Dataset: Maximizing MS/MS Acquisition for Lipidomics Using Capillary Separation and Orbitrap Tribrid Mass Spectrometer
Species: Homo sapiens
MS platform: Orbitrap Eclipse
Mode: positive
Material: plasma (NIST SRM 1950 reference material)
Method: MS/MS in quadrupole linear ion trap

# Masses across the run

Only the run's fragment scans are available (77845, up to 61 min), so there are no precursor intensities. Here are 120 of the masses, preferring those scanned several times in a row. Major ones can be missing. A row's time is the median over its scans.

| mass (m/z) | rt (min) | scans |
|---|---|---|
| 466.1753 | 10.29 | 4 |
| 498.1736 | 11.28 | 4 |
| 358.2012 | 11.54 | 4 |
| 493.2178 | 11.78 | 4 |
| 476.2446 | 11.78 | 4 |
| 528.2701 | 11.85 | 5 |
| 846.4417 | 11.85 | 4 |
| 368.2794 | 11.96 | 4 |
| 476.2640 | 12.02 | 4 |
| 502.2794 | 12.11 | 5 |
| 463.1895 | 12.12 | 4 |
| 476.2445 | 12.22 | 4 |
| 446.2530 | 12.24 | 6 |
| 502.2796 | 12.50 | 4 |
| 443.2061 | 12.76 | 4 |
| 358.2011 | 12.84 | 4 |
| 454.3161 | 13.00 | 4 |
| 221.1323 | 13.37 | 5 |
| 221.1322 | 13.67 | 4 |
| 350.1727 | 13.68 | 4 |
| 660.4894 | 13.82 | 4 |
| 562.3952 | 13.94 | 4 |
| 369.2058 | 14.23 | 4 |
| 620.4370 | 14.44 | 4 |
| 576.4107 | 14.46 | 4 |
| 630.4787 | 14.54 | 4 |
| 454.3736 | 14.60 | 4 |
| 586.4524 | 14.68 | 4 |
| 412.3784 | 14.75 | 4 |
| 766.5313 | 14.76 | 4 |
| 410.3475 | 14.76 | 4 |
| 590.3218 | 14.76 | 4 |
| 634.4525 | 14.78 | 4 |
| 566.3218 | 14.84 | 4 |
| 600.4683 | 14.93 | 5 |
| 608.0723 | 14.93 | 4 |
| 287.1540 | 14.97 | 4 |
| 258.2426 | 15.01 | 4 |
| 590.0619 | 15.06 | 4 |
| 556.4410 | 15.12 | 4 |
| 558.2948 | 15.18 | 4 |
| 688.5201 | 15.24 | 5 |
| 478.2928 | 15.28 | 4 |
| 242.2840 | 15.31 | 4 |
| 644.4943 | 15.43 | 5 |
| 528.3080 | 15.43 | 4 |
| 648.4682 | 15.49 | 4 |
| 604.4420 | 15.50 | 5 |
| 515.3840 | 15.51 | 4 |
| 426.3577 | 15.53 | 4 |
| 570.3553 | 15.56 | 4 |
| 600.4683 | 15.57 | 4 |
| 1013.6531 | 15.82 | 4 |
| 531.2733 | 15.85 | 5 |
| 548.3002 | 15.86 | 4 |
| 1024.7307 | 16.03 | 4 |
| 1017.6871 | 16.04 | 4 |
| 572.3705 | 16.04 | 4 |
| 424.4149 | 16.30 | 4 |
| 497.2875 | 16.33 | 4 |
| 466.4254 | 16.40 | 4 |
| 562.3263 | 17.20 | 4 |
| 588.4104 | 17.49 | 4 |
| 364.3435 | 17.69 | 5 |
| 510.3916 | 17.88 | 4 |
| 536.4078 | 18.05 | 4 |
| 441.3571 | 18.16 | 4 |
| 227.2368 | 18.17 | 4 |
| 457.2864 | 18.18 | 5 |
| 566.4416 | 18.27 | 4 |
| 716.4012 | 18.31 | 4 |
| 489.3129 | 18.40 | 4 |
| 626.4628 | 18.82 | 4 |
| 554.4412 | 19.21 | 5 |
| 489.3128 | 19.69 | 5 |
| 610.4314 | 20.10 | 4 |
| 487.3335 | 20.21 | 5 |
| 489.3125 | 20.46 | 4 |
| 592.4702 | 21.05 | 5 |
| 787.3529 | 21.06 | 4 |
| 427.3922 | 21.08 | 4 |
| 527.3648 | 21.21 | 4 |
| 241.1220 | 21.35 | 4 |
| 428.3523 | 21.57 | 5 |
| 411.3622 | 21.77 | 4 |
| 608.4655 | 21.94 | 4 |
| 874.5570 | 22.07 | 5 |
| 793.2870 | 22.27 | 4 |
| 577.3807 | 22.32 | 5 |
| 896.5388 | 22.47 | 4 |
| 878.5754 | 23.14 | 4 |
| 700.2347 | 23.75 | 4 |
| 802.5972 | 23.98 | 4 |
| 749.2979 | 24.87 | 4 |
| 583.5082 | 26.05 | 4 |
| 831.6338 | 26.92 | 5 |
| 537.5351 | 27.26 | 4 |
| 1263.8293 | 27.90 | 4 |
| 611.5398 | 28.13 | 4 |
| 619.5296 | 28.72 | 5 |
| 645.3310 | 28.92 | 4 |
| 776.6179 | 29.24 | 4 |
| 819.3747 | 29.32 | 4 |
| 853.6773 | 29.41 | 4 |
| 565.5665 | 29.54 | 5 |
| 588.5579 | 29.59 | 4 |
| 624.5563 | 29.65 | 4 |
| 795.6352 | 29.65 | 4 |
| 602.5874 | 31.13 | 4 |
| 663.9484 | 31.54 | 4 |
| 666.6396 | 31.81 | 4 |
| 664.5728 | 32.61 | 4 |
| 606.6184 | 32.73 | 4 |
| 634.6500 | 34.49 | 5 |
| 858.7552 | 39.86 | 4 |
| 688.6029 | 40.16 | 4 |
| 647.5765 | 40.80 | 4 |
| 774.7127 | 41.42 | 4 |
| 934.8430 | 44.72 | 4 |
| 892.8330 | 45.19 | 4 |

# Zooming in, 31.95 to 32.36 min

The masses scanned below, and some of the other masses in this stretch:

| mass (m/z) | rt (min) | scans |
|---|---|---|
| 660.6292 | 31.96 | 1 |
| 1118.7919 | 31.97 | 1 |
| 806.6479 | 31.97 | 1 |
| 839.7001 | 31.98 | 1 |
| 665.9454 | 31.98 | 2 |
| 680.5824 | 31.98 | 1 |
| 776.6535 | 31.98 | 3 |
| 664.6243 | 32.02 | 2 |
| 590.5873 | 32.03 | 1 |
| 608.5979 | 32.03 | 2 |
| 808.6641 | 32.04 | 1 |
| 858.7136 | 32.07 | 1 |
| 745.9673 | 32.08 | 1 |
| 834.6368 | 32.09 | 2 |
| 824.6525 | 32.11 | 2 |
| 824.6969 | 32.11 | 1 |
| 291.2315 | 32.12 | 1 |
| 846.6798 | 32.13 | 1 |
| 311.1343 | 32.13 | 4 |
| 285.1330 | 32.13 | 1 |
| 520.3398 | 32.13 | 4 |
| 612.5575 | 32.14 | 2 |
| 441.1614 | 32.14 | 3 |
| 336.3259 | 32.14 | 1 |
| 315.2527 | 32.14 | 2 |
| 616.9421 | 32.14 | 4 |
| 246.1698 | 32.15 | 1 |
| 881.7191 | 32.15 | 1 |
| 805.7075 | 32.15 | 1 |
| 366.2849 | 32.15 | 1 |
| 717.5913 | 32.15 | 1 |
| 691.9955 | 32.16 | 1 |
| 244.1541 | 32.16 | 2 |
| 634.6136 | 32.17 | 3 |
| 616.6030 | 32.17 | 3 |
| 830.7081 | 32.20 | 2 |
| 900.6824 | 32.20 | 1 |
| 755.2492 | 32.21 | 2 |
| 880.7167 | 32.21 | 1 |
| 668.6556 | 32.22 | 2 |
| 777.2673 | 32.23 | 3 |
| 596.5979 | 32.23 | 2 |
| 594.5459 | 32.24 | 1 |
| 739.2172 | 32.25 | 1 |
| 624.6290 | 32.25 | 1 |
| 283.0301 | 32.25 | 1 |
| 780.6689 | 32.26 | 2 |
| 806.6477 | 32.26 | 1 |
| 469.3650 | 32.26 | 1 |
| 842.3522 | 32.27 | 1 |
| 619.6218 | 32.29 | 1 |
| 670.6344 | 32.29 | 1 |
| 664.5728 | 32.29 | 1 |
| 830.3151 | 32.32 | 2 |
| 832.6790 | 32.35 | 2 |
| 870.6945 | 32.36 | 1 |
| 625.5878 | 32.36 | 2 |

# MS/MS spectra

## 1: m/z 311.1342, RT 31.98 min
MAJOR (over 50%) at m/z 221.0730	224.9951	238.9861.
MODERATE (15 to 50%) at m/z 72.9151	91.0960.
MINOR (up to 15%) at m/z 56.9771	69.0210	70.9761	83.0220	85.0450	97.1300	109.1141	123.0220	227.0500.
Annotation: Reads as siloxane background ion. This scan alone may not settle the call.

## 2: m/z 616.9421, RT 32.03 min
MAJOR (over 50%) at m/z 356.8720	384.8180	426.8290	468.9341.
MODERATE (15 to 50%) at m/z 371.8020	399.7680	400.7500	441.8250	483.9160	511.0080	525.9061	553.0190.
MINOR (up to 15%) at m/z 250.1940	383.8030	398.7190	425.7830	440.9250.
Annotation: Reads as inorganic or metal-containing ion.

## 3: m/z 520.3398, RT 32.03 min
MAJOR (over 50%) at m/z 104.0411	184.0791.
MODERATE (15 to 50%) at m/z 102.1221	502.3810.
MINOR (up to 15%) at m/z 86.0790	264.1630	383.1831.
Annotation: The ion is C26H51NO7P+. This scan alone may not settle the call. Much of the strong signal is not assigned to this ion.

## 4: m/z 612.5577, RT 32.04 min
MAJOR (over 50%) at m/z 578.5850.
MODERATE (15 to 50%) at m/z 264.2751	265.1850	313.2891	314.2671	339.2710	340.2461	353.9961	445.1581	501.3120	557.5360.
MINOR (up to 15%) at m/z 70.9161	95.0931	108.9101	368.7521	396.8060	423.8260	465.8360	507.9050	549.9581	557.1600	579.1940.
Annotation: Tentative composition C37H74NO5+. This scan alone may not settle the call. Much of the strong signal is not assigned to this ion.

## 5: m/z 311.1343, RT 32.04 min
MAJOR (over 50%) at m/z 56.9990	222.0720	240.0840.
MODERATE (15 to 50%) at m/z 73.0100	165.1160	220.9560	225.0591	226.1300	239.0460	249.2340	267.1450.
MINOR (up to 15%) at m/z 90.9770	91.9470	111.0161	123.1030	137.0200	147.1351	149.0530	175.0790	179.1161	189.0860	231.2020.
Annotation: Reads as siloxane background ion. This scan alone may not settle the call.

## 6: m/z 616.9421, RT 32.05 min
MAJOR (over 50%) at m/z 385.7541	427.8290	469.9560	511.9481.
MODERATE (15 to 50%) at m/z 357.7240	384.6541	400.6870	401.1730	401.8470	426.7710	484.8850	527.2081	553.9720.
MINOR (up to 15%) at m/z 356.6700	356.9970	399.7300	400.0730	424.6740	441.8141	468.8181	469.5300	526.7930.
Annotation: Reads as inorganic or metal-containing ion.

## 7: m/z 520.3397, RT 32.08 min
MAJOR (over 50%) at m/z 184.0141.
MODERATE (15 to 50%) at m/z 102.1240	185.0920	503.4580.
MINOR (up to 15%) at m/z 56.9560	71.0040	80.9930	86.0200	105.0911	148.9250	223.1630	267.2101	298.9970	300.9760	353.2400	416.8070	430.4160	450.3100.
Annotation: Tentative composition C26H51NO7P+.

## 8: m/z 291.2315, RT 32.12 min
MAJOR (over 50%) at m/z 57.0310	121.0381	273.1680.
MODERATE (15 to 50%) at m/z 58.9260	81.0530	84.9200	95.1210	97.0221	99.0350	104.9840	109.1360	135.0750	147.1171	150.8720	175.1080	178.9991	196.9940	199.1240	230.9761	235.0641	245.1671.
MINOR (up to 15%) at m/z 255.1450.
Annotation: Tentative composition C19H31O2+. This scan alone may not settle the call. Much of the strong signal is not assigned to this ion.

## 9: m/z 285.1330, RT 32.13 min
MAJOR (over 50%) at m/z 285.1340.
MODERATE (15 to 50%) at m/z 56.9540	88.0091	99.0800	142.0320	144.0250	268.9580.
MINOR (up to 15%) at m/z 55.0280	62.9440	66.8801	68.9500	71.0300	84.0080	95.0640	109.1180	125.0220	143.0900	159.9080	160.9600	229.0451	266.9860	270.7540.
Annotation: No formula scored well. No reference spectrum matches.

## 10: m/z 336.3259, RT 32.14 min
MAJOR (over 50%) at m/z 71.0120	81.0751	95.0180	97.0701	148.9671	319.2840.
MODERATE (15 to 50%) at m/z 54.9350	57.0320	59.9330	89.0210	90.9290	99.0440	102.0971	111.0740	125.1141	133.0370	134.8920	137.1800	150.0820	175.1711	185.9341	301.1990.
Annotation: No formula scored well. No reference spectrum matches.

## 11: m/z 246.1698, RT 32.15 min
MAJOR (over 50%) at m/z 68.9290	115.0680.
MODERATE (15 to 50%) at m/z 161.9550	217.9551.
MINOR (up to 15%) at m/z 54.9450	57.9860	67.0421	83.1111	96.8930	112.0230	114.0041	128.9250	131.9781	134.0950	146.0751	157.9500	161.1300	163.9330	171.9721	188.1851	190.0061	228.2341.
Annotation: Tentative composition C12H24NO4+. Much of the strong signal is not assigned to this ion.

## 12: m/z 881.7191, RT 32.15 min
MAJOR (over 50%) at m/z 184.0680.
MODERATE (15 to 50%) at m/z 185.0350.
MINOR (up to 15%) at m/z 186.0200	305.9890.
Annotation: Tentative composition C52H99NO7P+. The selected precursor is its M+1 isotope peak.

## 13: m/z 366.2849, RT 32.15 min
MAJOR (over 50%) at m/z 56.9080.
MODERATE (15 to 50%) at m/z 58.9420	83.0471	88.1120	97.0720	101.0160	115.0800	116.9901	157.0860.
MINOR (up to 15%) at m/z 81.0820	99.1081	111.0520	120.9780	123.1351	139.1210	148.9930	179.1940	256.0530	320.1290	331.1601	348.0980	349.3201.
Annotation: No formula scored well. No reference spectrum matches.

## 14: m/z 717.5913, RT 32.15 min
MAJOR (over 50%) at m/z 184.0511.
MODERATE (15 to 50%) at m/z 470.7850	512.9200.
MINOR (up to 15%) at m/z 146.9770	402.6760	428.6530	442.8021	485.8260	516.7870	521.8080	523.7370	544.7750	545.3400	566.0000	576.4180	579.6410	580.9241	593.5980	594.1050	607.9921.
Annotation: A weak lead: PE-Cer 38:1;O2, C40H81N2O6P, [M+H]+.
Peak formulas, by exact mass:
  593.5980: C38H77N2O2+

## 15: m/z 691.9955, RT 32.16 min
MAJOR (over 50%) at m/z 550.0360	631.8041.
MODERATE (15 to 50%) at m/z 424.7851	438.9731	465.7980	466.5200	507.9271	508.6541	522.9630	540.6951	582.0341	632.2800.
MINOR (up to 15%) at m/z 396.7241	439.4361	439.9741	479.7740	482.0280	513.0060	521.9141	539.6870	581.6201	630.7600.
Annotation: Reads as inorganic or metal-containing ion.

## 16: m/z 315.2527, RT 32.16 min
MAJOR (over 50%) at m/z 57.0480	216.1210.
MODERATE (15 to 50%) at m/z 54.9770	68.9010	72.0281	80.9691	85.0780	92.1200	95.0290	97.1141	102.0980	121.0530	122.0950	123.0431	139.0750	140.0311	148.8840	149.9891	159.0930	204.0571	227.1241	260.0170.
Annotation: The ion is C18H35O4+. This scan alone may not settle the call. Much of the strong signal is not assigned to this ion.

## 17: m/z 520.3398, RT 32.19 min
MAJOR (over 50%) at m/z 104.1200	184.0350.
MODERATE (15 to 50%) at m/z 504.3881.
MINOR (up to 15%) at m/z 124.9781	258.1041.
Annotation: The ion is C26H51NO7P+. This scan alone may not settle the call.

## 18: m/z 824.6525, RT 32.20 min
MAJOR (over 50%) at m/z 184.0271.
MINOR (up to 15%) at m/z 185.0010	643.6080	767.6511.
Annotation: C48H91NO7P+; most likely C48H90NO7P as [M+H]+. No structure assigned. This scan alone may not settle the call.
Peak formulas, by exact mass:
  184.0271: C8H9O3P+•

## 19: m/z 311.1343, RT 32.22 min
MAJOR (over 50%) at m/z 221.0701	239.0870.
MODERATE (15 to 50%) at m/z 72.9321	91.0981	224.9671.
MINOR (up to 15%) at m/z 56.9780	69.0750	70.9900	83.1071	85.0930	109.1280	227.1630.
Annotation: Reads as siloxane background ion. This scan alone may not settle the call.

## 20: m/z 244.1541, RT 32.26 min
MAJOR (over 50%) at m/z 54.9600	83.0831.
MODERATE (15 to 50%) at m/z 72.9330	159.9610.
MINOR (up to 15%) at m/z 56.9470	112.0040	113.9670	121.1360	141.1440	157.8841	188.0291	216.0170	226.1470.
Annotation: Tentative composition C12H22NO4+. Much of the strong signal is not assigned to this ion.

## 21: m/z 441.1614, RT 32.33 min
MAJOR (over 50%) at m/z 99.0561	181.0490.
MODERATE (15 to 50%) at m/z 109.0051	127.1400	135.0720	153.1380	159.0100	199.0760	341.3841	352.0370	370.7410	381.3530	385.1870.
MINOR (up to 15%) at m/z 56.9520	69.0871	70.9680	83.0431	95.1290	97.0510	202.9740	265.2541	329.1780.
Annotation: No formula scored well. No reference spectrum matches.

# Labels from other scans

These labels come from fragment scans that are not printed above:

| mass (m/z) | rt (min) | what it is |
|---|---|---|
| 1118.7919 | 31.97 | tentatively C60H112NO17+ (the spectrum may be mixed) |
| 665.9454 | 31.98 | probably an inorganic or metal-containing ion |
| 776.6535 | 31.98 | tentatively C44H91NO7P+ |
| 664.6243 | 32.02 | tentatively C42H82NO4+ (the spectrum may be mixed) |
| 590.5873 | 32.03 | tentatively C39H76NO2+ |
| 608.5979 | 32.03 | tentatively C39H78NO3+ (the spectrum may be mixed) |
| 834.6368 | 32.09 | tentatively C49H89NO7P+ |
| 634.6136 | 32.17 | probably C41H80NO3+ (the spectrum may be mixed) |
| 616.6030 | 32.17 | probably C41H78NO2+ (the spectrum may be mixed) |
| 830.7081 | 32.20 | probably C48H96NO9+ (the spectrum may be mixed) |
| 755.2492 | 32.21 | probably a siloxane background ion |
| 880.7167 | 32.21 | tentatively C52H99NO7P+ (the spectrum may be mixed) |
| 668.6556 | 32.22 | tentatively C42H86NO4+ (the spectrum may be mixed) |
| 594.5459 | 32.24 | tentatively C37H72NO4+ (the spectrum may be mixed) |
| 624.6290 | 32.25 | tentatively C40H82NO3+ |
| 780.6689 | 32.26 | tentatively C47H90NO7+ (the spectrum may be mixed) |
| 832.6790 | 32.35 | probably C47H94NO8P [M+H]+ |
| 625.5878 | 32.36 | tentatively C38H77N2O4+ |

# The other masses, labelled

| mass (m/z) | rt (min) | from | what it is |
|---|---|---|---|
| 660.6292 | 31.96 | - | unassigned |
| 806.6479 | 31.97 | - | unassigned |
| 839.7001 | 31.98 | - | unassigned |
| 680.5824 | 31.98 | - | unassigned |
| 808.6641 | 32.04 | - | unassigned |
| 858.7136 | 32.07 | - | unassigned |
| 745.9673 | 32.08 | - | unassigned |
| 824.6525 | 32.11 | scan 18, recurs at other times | probably C48H90NO7P [M+H]+ (perhaps background, or a peak's tail) |
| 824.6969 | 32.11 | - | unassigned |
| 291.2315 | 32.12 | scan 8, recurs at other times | tentatively C19H31O2+ (the spectrum may be mixed) (perhaps background, or a peak's tail) |
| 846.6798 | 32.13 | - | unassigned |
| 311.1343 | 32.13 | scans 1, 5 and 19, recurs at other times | probably a siloxane background ion (perhaps background, or a peak's tail) |
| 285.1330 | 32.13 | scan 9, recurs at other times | unassigned (perhaps background, or a peak's tail) |
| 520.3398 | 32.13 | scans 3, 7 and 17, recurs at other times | probably C26H51NO7P+ (the spectrum may be mixed) (perhaps background, or a peak's tail) |
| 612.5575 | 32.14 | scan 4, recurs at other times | tentatively C37H74NO5+ (the spectrum may be mixed) (perhaps background, or a peak's tail) |
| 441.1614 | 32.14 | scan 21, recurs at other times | unassigned (perhaps background, or a peak's tail) |
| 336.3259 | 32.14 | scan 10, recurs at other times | unassigned (perhaps background, or a peak's tail) |
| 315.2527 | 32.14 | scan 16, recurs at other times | probably C18H35O4+ (the spectrum may be mixed) (perhaps background, or a peak's tail) |
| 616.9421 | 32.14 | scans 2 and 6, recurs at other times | probably an inorganic or metal-containing ion (perhaps background, or a peak's tail) |
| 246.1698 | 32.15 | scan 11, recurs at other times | tentatively C12H24NO4+ (the spectrum may be mixed) (perhaps background, or a peak's tail) |
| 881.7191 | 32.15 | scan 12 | perhaps an isotope peak of C52H99NO7P+ |
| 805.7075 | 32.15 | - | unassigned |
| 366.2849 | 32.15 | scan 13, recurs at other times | unassigned (perhaps background, or a peak's tail) |
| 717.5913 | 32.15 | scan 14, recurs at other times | tentatively PE-Cer 38:1;O2, C40H81N2O6P [M+H]+ (perhaps background, or a peak's tail) |
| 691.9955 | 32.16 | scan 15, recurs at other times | probably an inorganic or metal-containing ion (perhaps background, or a peak's tail) |
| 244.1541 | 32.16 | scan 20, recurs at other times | tentatively C12H22NO4+ (the spectrum may be mixed) (perhaps background, or a peak's tail) |
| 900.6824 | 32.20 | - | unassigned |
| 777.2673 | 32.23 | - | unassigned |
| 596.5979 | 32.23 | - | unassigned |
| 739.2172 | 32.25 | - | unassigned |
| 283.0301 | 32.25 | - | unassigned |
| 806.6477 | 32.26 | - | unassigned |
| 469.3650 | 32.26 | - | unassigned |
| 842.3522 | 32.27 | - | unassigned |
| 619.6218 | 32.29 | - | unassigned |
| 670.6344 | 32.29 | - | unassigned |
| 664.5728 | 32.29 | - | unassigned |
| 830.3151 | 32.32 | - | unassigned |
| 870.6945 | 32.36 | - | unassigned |